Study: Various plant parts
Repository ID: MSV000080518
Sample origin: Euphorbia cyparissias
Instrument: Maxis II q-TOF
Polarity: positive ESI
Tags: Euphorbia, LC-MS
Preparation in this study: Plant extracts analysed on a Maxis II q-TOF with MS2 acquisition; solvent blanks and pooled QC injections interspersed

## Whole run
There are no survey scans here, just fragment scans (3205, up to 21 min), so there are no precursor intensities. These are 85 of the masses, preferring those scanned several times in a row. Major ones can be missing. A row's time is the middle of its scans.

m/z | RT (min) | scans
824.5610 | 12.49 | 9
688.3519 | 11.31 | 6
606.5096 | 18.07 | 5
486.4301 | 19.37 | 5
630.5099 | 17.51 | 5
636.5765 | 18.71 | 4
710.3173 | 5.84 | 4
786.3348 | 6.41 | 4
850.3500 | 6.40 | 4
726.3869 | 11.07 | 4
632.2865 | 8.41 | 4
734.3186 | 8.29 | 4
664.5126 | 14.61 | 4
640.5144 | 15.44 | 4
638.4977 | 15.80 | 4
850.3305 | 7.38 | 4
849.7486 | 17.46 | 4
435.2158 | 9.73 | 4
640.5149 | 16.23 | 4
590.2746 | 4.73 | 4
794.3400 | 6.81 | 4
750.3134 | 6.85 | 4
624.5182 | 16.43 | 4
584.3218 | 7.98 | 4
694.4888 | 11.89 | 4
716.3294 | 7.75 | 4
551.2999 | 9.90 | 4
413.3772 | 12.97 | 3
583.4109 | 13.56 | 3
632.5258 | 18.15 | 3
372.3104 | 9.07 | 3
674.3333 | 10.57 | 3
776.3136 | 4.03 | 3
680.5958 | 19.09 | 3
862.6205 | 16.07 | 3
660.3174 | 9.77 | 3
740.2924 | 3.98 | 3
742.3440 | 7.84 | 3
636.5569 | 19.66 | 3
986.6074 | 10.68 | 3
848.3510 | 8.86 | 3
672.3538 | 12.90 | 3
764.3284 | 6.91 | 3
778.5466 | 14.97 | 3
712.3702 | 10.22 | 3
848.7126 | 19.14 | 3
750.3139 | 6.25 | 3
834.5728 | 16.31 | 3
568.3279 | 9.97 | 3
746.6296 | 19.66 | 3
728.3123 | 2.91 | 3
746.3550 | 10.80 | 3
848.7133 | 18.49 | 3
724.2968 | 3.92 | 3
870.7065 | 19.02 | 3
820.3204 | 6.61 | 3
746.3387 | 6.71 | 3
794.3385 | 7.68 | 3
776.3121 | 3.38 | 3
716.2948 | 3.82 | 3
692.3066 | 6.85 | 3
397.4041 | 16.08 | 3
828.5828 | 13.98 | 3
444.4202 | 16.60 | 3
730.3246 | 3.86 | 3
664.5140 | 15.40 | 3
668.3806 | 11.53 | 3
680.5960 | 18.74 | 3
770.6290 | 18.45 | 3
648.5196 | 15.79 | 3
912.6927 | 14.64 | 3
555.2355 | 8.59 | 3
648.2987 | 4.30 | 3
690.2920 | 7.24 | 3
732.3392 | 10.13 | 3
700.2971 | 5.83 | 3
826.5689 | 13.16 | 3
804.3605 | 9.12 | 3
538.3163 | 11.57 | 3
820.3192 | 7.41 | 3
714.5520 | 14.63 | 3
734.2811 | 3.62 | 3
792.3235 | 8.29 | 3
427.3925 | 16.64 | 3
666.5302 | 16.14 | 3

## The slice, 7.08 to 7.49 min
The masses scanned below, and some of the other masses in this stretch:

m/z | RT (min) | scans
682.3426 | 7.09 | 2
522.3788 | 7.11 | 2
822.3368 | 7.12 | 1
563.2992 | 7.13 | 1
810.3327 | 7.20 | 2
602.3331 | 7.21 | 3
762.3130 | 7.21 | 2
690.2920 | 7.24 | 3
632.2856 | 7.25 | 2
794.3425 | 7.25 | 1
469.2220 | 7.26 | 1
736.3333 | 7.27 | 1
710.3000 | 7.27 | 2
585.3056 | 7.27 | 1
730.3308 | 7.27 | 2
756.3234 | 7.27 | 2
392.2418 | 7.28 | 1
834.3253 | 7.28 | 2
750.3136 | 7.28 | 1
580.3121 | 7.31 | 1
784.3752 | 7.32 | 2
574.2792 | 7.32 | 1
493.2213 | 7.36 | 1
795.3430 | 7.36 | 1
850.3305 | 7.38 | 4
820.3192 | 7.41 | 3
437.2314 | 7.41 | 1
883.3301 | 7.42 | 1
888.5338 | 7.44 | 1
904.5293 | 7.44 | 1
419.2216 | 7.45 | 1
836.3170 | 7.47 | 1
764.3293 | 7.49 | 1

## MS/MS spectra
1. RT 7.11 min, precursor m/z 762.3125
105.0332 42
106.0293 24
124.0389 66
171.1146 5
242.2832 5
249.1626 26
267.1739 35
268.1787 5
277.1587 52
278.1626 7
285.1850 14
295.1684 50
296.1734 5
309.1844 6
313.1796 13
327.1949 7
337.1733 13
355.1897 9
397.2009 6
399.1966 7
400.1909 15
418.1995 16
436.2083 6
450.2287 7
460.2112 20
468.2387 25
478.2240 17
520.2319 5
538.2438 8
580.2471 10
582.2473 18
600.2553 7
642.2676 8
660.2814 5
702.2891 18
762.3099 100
Ion C41H48NO13+, likely [M+H]+ of C41H47NO13; structure open.
Annotated peaks: m/z 105.0332 C7H5O+; m/z 106.0293 C6H4NO+; m/z 124.0389 C6H6NO2+; m/z 249.1626 C19H21+; m/z 267.1739 C19H23O+; m/z 277.1587 C20H21O+; m/z 285.1850 C19H25O2+; m/z 295.1684 C20H23O2+; m/z 309.1844 C21H25O2+; m/z 313.1796 C20H25O3+; m/z 327.1949 C21H27O3+; m/z 355.1897 C22H27O4+; m/z 397.2009 C24H29O5+; m/z 399.1966 C27H27O3+; m/z 400.1909 C26H26NO3+; m/z 418.1995 C26H28NO4+; m/z 450.2287 C27H32NO5+; m/z 460.2112 C28H30NO5+; m/z 468.2387 C27H34NO6+; m/z 478.2240 C28H32NO6+; m/z 520.2319 C30H34NO7+; m/z 538.2438 C30H36NO8+; m/z 580.2471 C39H34NO4+; m/z 582.2473 C35H36NO7+; m/z 642.2676 C37H40NO9+; m/z 660.2814 C37H42NO10+; m/z 702.2891 C39H44NO11+ loss of C2H4O2; m/z 762.3099 C41H48NO13+ (precursor)

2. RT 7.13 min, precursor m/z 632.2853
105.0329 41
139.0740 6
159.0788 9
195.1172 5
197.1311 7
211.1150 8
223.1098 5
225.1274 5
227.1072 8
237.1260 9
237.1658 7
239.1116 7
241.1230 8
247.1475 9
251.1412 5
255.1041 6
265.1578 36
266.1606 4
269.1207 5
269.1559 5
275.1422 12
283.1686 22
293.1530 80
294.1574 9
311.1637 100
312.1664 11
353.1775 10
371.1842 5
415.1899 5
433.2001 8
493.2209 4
Ion C36H42NO9+, likely [M+NH4]+ of C36H38O9; structure open. Class: Prenol lipids.
Annotated peaks: m/z 105.0329 C7H5O+; m/z 195.1172 C15H15+; m/z 197.1311 C15H17+; m/z 225.1274 C16H17O+; m/z 227.1072 C15H15O2+; m/z 237.1260 C17H17O+; m/z 239.1116 C9H19O7+; m/z 241.1230 C16H17O2+; m/z 247.1475 C19H19+; m/z 251.1412 C18H19O+; m/z 265.1578 C19H21O+; m/z 275.1422 C20H19O+; m/z 283.1686 C19H23O2+; m/z 293.1530 C20H21O2+; m/z 311.1637 C20H23O3+; m/z 371.1842 C22H27O5+; m/z 415.1899 C27H27O4+; m/z 433.2001 C27H29O5+; m/z 493.2209 C29H33O7+

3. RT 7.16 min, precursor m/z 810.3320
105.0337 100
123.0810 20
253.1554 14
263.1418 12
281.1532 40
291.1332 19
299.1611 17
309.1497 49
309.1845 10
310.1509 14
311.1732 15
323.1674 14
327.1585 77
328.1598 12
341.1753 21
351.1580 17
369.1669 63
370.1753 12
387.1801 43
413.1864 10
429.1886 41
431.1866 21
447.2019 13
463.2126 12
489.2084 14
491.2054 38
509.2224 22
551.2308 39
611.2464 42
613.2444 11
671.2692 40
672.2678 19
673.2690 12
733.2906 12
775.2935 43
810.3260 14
Ion C42H52NO15+, likely [M+NH4]+ of C42H48O15; structure open.
Annotated peaks: m/z 105.0337 C7H5O+; m/z 123.0810 C8H11O+; m/z 263.1418 C19H19O+; m/z 281.1532 C19H21O2+; m/z 309.1497 C20H21O3+; m/z 309.1845 C21H25O2+; m/z 311.1732 C16H25NO5+•; m/z 323.1674 C24H21N+•; m/z 327.1585 C20H23O4+; m/z 341.1753 C21H25O4+; m/z 351.1580 C22H23O4+; m/z 369.1669 C22H25O5+; m/z 370.1753 C22H26O5+•; m/z 387.1801 C22H27O6+; m/z 429.1886 C24H29O7+; m/z 431.1866 C27H27O5+; m/z 447.2019 C24H31O8+; m/z 463.2126 C28H31O6+; m/z 489.2084 C26H33O9+; m/z 491.2054 C29H31O7+; m/z 509.2224 C22H37O13+; m/z 611.2464 C33H39O11+; m/z 671.2692 C35H43O13+; m/z 672.2678 C34H42NO13+; m/z 673.2690 C38H41O11+; m/z 733.2906 C40H45O13+ loss of C2H7NO2; m/z 775.2935 C42H47O14+ loss of H2O + NH3; m/z 810.3260 C42H52NO15+ (precursor)

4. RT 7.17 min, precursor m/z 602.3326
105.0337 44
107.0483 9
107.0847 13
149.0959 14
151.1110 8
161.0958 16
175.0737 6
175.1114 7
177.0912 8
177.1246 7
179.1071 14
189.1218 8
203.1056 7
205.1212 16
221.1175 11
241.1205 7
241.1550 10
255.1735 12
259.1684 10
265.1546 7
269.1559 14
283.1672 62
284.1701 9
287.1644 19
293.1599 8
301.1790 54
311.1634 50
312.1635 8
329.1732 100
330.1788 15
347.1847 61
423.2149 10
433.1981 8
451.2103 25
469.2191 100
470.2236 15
Tentatively C=C1CC2(O)C(=O)C(C)(C)CC2C(C)(O)C(=O)C2(O)CC(C)C(OC(=O)c3ccccc3)C2C1OC(=O)C(C)C(C)C or a related isomer (C33H44O9, [M+NH4]+).
Annotated peaks: m/z 105.0337 C7H5O+; m/z 107.0483 C7H7O+; m/z 107.0847 C8H11+; m/z 149.0959 C10H13O+; m/z 151.1110 C10H15O+; m/z 161.0958 C11H13O+; m/z 175.1114 C12H15O+; m/z 177.0912 C11H13O2+; m/z 179.1071 C11H15O2+; m/z 203.1056 C13H15O2+; m/z 205.1212 C13H17O2+; m/z 221.1175 C13H17O3+; m/z 241.1205 C16H17O2+; m/z 255.1735 C18H23O+; m/z 259.1684 C17H23O2+; m/z 283.1672 C19H23O2+; m/z 287.1644 C18H23O3+; m/z 293.1599 C13H25O7+; m/z 301.1790 C19H25O3+; m/z 311.1634 C20H23O3+; m/z 312.1635 C12H26NO8+; m/z 329.1732 C20H25O4+; m/z 347.1847 C20H27O5+; m/z 423.2149 C26H31O5+; m/z 469.2191 C27H33O7+
Chance of each structure for C33H44O9 [M+NH4]+: C=C1CC2(O)C(=O)C(C)(C)CC2C(C)(O)C(=O)C2(O)CC(C)C(OC(=O)c3ccccc3)C2C1OC(=O)C(C)C(C)C, p=16%; not listed, p=84%

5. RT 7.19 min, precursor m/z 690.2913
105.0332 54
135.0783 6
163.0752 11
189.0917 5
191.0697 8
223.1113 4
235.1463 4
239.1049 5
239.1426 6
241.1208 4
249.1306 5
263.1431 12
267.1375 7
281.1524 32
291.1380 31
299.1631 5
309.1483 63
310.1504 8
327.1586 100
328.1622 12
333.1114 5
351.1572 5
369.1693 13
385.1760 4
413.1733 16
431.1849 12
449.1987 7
Ion C38H44NO11+, likely [M+NH4]+ of C38H40O11; structure open.
Annotated peaks: m/z 105.0332 C7H5O+; m/z 163.0752 C10H11O2+; m/z 189.0917 C12H13O2+; m/z 191.0697 C11H11O3+; m/z 223.1113 C16H15O+; m/z 235.1463 C18H19+; m/z 239.1049 C16H15O2+; m/z 239.1426 C17H19O+; m/z 241.1208 C16H17O2+; m/z 263.1431 C19H19O+; m/z 267.1375 C18H19O2+; m/z 281.1524 C19H21O2+; m/z 291.1380 C20H19O2+; m/z 299.1631 C19H23O3+; m/z 309.1483 C20H21O3+; m/z 327.1586 C20H23O4+; m/z 333.1114 C21H17O4+; m/z 351.1572 C22H23O4+; m/z 369.1693 C22H25O5+; m/z 413.1733 C27H25O4+; m/z 431.1849 C27H27O5+

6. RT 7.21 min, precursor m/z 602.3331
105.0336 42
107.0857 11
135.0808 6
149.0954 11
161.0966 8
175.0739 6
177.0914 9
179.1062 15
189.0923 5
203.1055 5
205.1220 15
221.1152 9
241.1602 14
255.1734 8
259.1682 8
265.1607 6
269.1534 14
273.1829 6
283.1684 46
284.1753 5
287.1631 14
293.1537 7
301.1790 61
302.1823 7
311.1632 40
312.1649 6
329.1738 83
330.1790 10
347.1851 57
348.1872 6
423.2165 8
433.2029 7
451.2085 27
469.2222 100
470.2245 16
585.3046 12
Tentatively C=C1CC2(O)C(=O)C(C)(C)CC2C(C)(O)C(=O)C2(O)CC(C)C(OC(=O)c3ccccc3)C2C1OC(=O)C(C)C(C)C or a related isomer (C33H44O9, [M+NH4]+).
Annotated peaks: m/z 105.0336 C7H5O+; m/z 107.0857 C8H11+; m/z 135.0808 C9H11O+; m/z 149.0954 C10H13O+; m/z 161.0966 C11H13O+; m/z 177.0914 C11H13O2+; m/z 179.1062 C11H15O2+; m/z 189.0923 C12H13O2+; m/z 203.1055 C13H15O2+; m/z 205.1220 C13H17O2+; m/z 241.1602 C17H21O+; m/z 255.1734 C18H23O+; m/z 259.1682 C17H23O2+; m/z 265.1607 C19H21O+; m/z 269.1534 C18H21O2+; m/z 273.1829 C18H25O2+; m/z 283.1684 C19H23O2+; m/z 287.1631 C18H23O3+; m/z 293.1537 C20H21O2+; m/z 301.1790 C19H25O3+; m/z 311.1632 C20H23O3+; m/z 329.1738 C20H25O4+; m/z 347.1851 C20H27O5+; m/z 423.2165 C26H31O5+; m/z 469.2222 C27H33O7+; m/z 585.3046 C33H45O9+ loss of NH3
Chance of each structure for C33H44O9 [M+NH4]+: C=C1CC2(O)C(=O)C(C)(C)CC2C(C)(O)C(=O)C2(O)CC(C)C(OC(=O)c3ccccc3)C2C1OC(=O)C(C)C(C)C, p=16%; not listed, p=84%

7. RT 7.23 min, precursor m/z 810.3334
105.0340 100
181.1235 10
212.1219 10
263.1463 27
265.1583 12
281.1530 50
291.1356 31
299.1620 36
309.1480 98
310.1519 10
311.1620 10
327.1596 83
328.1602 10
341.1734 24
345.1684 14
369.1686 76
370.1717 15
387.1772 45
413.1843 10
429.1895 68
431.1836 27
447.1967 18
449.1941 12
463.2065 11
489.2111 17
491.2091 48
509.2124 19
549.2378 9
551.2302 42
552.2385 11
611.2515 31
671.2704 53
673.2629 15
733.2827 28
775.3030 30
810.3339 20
Ion formula C42H52NO15+; adduct and structure open.
Annotated peaks: m/z 105.0340 C7H5O+; m/z 181.1235 C11H17O2+; m/z 265.1583 C19H21O+; m/z 281.1530 C19H21O2+; m/z 299.1620 C19H23O3+; m/z 309.1480 C20H21O3+; m/z 311.1620 C20H23O3+; m/z 327.1596 C20H23O4+; m/z 341.1734 C21H25O4+; m/z 345.1684 C20H25O5+; m/z 369.1686 C22H25O5+; m/z 429.1895 C24H29O7+; m/z 431.1836 C27H27O5+; m/z 447.1967 C31H27O3+; m/z 449.1941 C27H29O6+; m/z 463.2065 C20H33NO11+•; m/z 489.2111 C26H33O9+; m/z 509.2124 C21H35NO13+•; m/z 552.2385 C34H34NO6+; m/z 671.2704 C35H43O13+; m/z 673.2629 C38H41O11+; m/z 733.2827 C40H45O13+ loss of C2H7NO2; m/z 810.3339 C42H52NO15+ (precursor)

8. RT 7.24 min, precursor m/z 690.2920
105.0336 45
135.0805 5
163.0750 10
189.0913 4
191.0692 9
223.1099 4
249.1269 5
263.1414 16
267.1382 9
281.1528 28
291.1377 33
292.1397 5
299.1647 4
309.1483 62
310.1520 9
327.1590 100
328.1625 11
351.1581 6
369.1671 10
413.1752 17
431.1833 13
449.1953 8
Ion C38H44NO11+, likely [M+NH4]+ of C38H40O11; structure open.
Annotated peaks: m/z 105.0336 C7H5O+; m/z 135.0805 C9H11O+; m/z 163.0750 C10H11O2+; m/z 189.0913 C12H13O2+; m/z 191.0692 C11H11O3+; m/z 249.1269 C18H17O+; m/z 263.1414 C19H19O+; m/z 267.1382 C18H19O2+; m/z 281.1528 C19H21O2+; m/z 291.1377 C20H19O2+; m/z 299.1647 C19H23O3+; m/z 309.1483 C20H21O3+; m/z 327.1590 C20H23O4+; m/z 351.1581 C22H23O4+; m/z 369.1671 C22H25O5+; m/z 413.1752 C27H25O4+; m/z 431.1833 C27H27O5+; m/z 449.1953 C27H29O6+

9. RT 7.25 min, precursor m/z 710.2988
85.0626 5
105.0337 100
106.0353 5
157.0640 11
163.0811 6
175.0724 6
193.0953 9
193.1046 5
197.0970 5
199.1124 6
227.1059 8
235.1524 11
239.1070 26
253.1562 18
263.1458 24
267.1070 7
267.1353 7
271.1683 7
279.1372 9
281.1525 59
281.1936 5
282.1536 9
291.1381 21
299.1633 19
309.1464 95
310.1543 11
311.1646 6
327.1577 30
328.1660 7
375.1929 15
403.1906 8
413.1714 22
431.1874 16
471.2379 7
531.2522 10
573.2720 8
Ion C41H44NO10+, likely [M+NH4]+ of C41H40O10; structure open. Class: Prenol lipids.
Annotated peaks: m/z 105.0337 C7H5O+; m/z 157.0640 C11H9O+; m/z 197.0970 C14H13O+; m/z 199.1124 C14H15O+; m/z 227.1059 C15H15O2+; m/z 235.1524 C11H23O5+; m/z 239.1070 C16H15O2+; m/z 267.1070 C10H19O8+; m/z 271.1683 C18H23O2+; m/z 279.1372 C19H19O2+; m/z 281.1525 C19H21O2+; m/z 281.1936 C13H29O6+; m/z 291.1381 C20H19O2+; m/z 299.1633 C19H23O3+; m/z 309.1464 C20H21O3+; m/z 310.1543 C20H22O3+•; m/z 311.1646 C20H23O3+; m/z 327.1577 C20H23O4+; m/z 375.1929 C25H27O3+; m/z 403.1906 C26H27O4+; m/z 413.1714 C27H25O4+; m/z 431.1874 C27H27O5+; m/z 471.2379 C27H35O7+; m/z 531.2522 C36H35O4+

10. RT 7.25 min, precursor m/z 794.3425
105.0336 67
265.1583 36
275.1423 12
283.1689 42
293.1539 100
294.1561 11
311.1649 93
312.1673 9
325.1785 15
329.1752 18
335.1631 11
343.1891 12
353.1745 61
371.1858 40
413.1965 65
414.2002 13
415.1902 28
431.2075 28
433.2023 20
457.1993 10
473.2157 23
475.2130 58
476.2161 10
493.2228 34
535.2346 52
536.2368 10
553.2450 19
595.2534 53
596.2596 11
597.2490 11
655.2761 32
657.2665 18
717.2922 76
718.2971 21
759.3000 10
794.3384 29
Tentatively Trigoheterin B, C=C(C)C1(OC(C)=O)C(OC(=O)c2ccccc2)C(C)C2(O)C(C(OC(C)=O)C3(C)OC4(C(OC(=O)c5ccccc5)C(C)CC24)C3OC(C)=O)C1OC(C)=O or a related isomer (C42H48O14, [M+NH4]+).
Annotated peaks: m/z 105.0336 C7H5O+; m/z 265.1583 C19H21O+; m/z 275.1423 C20H19O+; m/z 283.1689 C19H23O2+; m/z 293.1539 C20H21O2+; m/z 311.1649 C20H23O3+; m/z 325.1785 C21H25O3+; m/z 329.1752 C20H25O4+; m/z 335.1631 C22H23O3+; m/z 343.1891 C21H27O4+; m/z 353.1745 C22H25O4+; m/z 371.1858 C22H27O5+; m/z 413.1965 C24H29O6+; m/z 415.1902 C27H27O4+; m/z 431.2075 C24H31O7+; m/z 433.2023 C27H29O5+; m/z 457.1993 C29H29O5+; m/z 473.2157 C26H33O8+; m/z 475.2130 C29H31O6+; m/z 493.2228 C29H33O7+; m/z 595.2534 C33H39O10+; m/z 597.2490 C36H37O8+; m/z 655.2761 C35H43O12+; m/z 657.2665 C38H41O10+; m/z 717.2922 C40H45O12+ loss of C2H7NO2; m/z 759.3000 C42H47O13+ loss of H2O + NH3; m/z 794.3384 C42H52NO14+ (precursor)

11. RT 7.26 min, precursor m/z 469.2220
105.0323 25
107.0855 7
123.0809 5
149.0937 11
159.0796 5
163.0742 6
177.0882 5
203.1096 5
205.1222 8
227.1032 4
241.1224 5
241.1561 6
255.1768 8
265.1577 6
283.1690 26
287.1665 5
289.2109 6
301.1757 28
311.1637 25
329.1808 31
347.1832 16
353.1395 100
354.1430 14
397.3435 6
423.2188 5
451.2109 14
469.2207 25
Ion C27H33O7+, likely [M+H]+ of C27H32O7; structure open.
Annotated peaks: m/z 105.0323 C7H5O+; m/z 107.0855 C8H11+; m/z 123.0809 C8H11O+; m/z 159.0796 C11H11O+; m/z 163.0742 C10H11O2+; m/z 205.1222 C13H17O2+; m/z 241.1224 C16H17O2+; m/z 265.1577 C19H21O+; m/z 283.1690 C19H23O2+; m/z 311.1637 C20H23O3+; m/z 347.1832 C20H27O5+; m/z 353.1395 C21H21O5+; m/z 423.2188 C26H31O5+ loss of CH2O2; m/z 451.2109 C27H31O6+ loss of H2O; m/z 469.2207 C27H33O7+ (precursor)
Chance of each structure for C27H32O7 [M+H]+: C=C1C(=O)C23C(OC(=O)c4ccccc4)C1CCC2C12COC3(O)C(O)C1C(C)(C)CCC2O, p=20%; not listed, p=80%

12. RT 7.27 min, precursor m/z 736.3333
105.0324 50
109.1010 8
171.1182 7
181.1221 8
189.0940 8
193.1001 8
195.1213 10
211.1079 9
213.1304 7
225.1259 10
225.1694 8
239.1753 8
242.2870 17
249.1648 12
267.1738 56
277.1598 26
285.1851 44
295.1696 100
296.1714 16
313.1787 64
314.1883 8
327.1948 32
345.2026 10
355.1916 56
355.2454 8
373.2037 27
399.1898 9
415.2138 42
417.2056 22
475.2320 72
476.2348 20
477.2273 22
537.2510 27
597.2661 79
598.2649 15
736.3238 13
Ion formula C40H50NO12+; adduct and structure open.
Annotated peaks: m/z 105.0324 C7H5O+; m/z 109.1010 C8H13+; m/z 171.1182 C13H15+; m/z 181.1221 C11H17O2+; m/z 193.1001 C15H13+; m/z 195.1213 C8H19O5+; m/z 225.1259 C16H17O+; m/z 249.1648 C19H21+; m/z 267.1738 C19H23O+; m/z 277.1598 C20H21O+; m/z 285.1851 C19H25O2+; m/z 295.1696 C20H23O2+; m/z 313.1787 C20H25O3+; m/z 327.1948 C21H27O3+; m/z 355.1916 C22H27O4+; m/z 355.2454 C20H35O5+; m/z 417.2056 C27H29O4+; m/z 475.2320 C26H35O8+; m/z 477.2273 C29H33O6+; m/z 597.2661 C33H41O10+; m/z 598.2649 C32H40NO10+

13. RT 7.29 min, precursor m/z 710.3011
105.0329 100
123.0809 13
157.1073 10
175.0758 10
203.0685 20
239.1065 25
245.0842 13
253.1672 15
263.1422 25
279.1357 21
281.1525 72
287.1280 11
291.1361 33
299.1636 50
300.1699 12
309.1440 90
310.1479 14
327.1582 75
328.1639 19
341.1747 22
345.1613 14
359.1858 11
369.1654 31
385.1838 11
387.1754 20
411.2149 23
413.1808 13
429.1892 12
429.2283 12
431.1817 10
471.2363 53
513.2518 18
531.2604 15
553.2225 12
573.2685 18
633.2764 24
Tentative composition C34H48NO15+.
Annotated peaks: m/z 105.0329 C7H5O+; m/z 123.0809 C8H11O+; m/z 175.0758 C11H11O2+; m/z 239.1065 C16H15O2+; m/z 245.0842 C17H11NO+•; m/z 253.1672 C14H23NO3+•; m/z 263.1422 C19H19O+; m/z 281.1525 C19H21O2+; m/z 287.1280 C17H19O4+; m/z 291.1361 C20H19O2+; m/z 299.1636 C19H23O3+; m/z 327.1582 C20H23O4+; m/z 341.1747 C21H25O4+; m/z 345.1613 C27H21+; m/z 359.1858 C21H27O5+; m/z 369.1654 C29H21+; m/z 385.1838 C19H29O8+; m/z 387.1754 C29H23O+; m/z 411.2149 C25H31O5+; m/z 413.1808 C20H29O9+; m/z 429.1892 C24H29O7+; m/z 429.2283 C25H33O6+; m/z 431.1817 C19H29NO10+•; m/z 471.2363 C27H35O7+; m/z 531.2604 C29H39O9+; m/z 573.2685 C31H41O10+; m/z 633.2764 C29H45O15+ loss of C5H3N

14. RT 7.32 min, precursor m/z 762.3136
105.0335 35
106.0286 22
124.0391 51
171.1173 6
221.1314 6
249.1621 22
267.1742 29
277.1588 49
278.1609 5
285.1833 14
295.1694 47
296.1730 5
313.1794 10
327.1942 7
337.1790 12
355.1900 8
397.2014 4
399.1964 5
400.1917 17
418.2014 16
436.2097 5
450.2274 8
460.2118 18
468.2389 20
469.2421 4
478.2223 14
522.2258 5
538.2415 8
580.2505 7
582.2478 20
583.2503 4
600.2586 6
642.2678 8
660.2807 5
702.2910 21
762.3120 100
Ion C41H48NO13+, likely [M+H]+ of C41H47NO13; structure open.
Annotated peaks: m/z 105.0335 C7H5O+; m/z 106.0286 C6H4NO+; m/z 124.0391 C6H6NO2+; m/z 171.1173 C13H15+; m/z 221.1314 C17H17+; m/z 249.1621 C19H21+; m/z 267.1742 C19H23O+; m/z 277.1588 C20H21O+; m/z 285.1833 C19H25O2+; m/z 295.1694 C20H23O2+; m/z 313.1794 C20H25O3+; m/z 327.1942 C21H27O3+; m/z 337.1790 C22H25O3+; m/z 355.1900 C22H27O4+; m/z 397.2014 C24H29O5+; m/z 399.1964 C27H27O3+; m/z 400.1917 C26H26NO3+; m/z 418.2014 C26H28NO4+; m/z 436.2097 C26H30NO5+; m/z 450.2274 C27H32NO5+; m/z 460.2118 C28H30NO5+; m/z 468.2389 C27H34NO6+; m/z 478.2223 C28H32NO6+; m/z 522.2258 C33H32NO5+; m/z 538.2415 C30H36NO8+; m/z 582.2478 C35H36NO7+; m/z 600.2586 C35H38NO8+; m/z 642.2678 C37H40NO9+; m/z 660.2807 C37H42NO10+; m/z 702.2910 C39H44NO11+ loss of C2H4O2; m/z 762.3120 C41H48NO13+ (precursor)

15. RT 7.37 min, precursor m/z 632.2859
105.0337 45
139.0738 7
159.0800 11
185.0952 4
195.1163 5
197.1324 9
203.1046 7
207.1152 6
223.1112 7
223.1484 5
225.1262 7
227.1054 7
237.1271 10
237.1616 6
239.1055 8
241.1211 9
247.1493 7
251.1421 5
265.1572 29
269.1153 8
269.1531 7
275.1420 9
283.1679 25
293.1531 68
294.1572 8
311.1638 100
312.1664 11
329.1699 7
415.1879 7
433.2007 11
Ion C36H42NO9+, likely [M+NH4]+ of C36H38O9; structure open. Class: Prenol lipids.
Annotated peaks: m/z 105.0337 C7H5O+; m/z 159.0800 C11H11O+; m/z 185.0952 C13H13O+; m/z 195.1163 C15H15+; m/z 197.1324 C15H17+; m/z 207.1152 C16H15+; m/z 223.1112 C16H15O+; m/z 223.1484 C17H19+; m/z 225.1262 C16H17O+; m/z 227.1054 C15H15O2+; m/z 237.1271 C17H17O+; m/z 239.1055 C16H15O2+; m/z 241.1211 C16H17O2+; m/z 247.1493 C19H19+; m/z 251.1421 C18H19O+; m/z 265.1572 C19H21O+; m/z 269.1153 C17H17O3+; m/z 269.1531 C18H21O2+; m/z 275.1420 C20H19O+; m/z 283.1679 C19H23O2+; m/z 293.1531 C20H21O2+; m/z 311.1638 C20H23O3+; m/z 415.1879 C27H27O4+; m/z 433.2007 C27H29O5+

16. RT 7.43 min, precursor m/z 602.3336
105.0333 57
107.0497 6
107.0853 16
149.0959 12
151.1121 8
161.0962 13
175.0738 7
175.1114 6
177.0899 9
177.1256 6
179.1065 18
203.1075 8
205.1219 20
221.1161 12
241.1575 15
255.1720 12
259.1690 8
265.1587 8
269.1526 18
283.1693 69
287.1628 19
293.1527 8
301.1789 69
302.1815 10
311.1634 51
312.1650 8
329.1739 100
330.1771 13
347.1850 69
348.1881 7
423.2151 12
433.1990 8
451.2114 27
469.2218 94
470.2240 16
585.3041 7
Tentatively C=C1CC2(O)C(=O)C(C)(C)CC2C(C)(O)C(=O)C2(O)CC(C)C(OC(=O)c3ccccc3)C2C1OC(=O)C(C)C(C)C or a related isomer (C33H44O9, [M+NH4]+).
Annotated peaks: m/z 105.0333 C7H5O+; m/z 107.0497 C7H7O+; m/z 107.0853 C8H11+; m/z 149.0959 C10H13O+; m/z 151.1121 C10H15O+; m/z 161.0962 C11H13O+; m/z 175.1114 C12H15O+; m/z 177.0899 C11H13O2+; m/z 179.1065 C11H15O2+; m/z 203.1075 C13H15O2+; m/z 205.1219 C13H17O2+; m/z 221.1161 C13H17O3+; m/z 241.1575 C17H21O+; m/z 259.1690 C17H23O2+; m/z 265.1587 C19H21O+; m/z 269.1526 C18H21O2+; m/z 283.1693 C19H23O2+; m/z 287.1628 C18H23O3+; m/z 293.1527 C20H21O2+; m/z 301.1789 C19H25O3+; m/z 311.1634 C20H23O3+; m/z 329.1739 C20H25O4+; m/z 347.1850 C20H27O5+; m/z 423.2151 C26H31O5+; m/z 469.2218 C27H33O7+; m/z 585.3041 C33H45O9+ loss of NH3
Chance of each structure for C33H44O9 [M+NH4]+: C=C1CC2(O)C(=O)C(C)(C)CC2C(C)(O)C(=O)C2(O)CC(C)C(OC(=O)c3ccccc3)C2C1OC(=O)C(C)C(C)C, p=16%; not listed, p=84%

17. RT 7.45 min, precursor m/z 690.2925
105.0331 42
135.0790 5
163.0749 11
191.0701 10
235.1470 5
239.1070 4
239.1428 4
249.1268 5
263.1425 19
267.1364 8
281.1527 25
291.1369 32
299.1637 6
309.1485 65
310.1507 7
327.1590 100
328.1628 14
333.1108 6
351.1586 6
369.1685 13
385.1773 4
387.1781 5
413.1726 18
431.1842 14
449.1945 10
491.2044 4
Ion C38H44NO11+, likely [M+NH4]+ of C38H40O11; structure open.
Annotated peaks: m/z 105.0331 C7H5O+; m/z 163.0749 C10H11O2+; m/z 191.0701 C11H11O3+; m/z 235.1470 C18H19+; m/z 239.1070 C16H15O2+; m/z 239.1428 C17H19O+; m/z 249.1268 C18H17O+; m/z 263.1425 C19H19O+; m/z 267.1364 C18H19O2+; m/z 281.1527 C19H21O2+; m/z 291.1369 C20H19O2+; m/z 299.1637 C19H23O3+; m/z 309.1485 C20H21O3+; m/z 327.1590 C20H23O4+; m/z 333.1108 C21H17O4+; m/z 351.1586 C22H23O4+; m/z 369.1685 C22H25O5+; m/z 385.1773 C26H25O3+; m/z 387.1781 C22H27O6+; m/z 413.1726 C27H25O4+; m/z 431.1842 C27H27O5+; m/z 449.1945 C27H29O6+; m/z 491.2044 C29H31O7+

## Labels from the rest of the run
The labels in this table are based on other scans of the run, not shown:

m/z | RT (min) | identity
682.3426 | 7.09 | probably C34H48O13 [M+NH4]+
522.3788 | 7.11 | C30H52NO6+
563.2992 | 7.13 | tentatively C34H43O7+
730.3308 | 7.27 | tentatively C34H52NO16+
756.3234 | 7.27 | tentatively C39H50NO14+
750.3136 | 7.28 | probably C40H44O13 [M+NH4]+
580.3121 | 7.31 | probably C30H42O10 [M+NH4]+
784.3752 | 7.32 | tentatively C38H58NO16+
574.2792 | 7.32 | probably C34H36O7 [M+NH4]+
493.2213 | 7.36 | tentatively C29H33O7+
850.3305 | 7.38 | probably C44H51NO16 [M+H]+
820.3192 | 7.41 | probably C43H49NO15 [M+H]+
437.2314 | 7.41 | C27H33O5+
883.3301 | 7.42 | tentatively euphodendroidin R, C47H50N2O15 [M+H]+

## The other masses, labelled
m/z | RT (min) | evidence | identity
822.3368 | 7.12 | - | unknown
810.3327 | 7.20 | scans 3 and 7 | probably C42H48O15 [M+NH4]+
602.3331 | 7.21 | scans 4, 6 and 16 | tentatively C=C1CC2(O)C(=O)C(C)(C)CC2C(C)(O)C(=O)C2(O)CC(C)C(OC(=O)c3ccccc3)C2C1OC(=O)C(C)C(C)C or an isomer, C33H44O9 [M+NH4]+
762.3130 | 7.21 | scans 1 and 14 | probably C41H47NO13 [M+H]+
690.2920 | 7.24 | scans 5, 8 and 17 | probably C38H40O11 [M+NH4]+
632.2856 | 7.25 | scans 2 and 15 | probably C36H38O9 [M+NH4]+
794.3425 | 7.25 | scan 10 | tentatively Trigoheterin B or an isomer, C42H48O14 [M+NH4]+
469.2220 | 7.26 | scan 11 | probably C27H32O7 [M+H]+
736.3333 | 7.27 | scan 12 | C40H50NO12+
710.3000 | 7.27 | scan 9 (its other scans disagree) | probably C41H40O10 [M+NH4]+
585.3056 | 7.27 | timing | probably [M+H]+ of the molecule that gives 602.3331 (C33H44O9)
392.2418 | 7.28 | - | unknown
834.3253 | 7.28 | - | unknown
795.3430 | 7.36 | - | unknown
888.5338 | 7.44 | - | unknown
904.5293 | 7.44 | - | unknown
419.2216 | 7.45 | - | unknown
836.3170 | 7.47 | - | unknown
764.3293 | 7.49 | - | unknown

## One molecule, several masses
- At 7.21 min, 2 masses probably come from one molecule, tentatively C=C1CC2(O)C(=O)C(C)(C)CC2C(C)(O)C(=O)C2(O)CC(C)C(OC(=O)c3ccccc3)C2C1OC(=O)C(C)C(C)C or an isomer (C33H44O9): 602.3331 [M+NH4]+ and 585.3056 [M+H]+.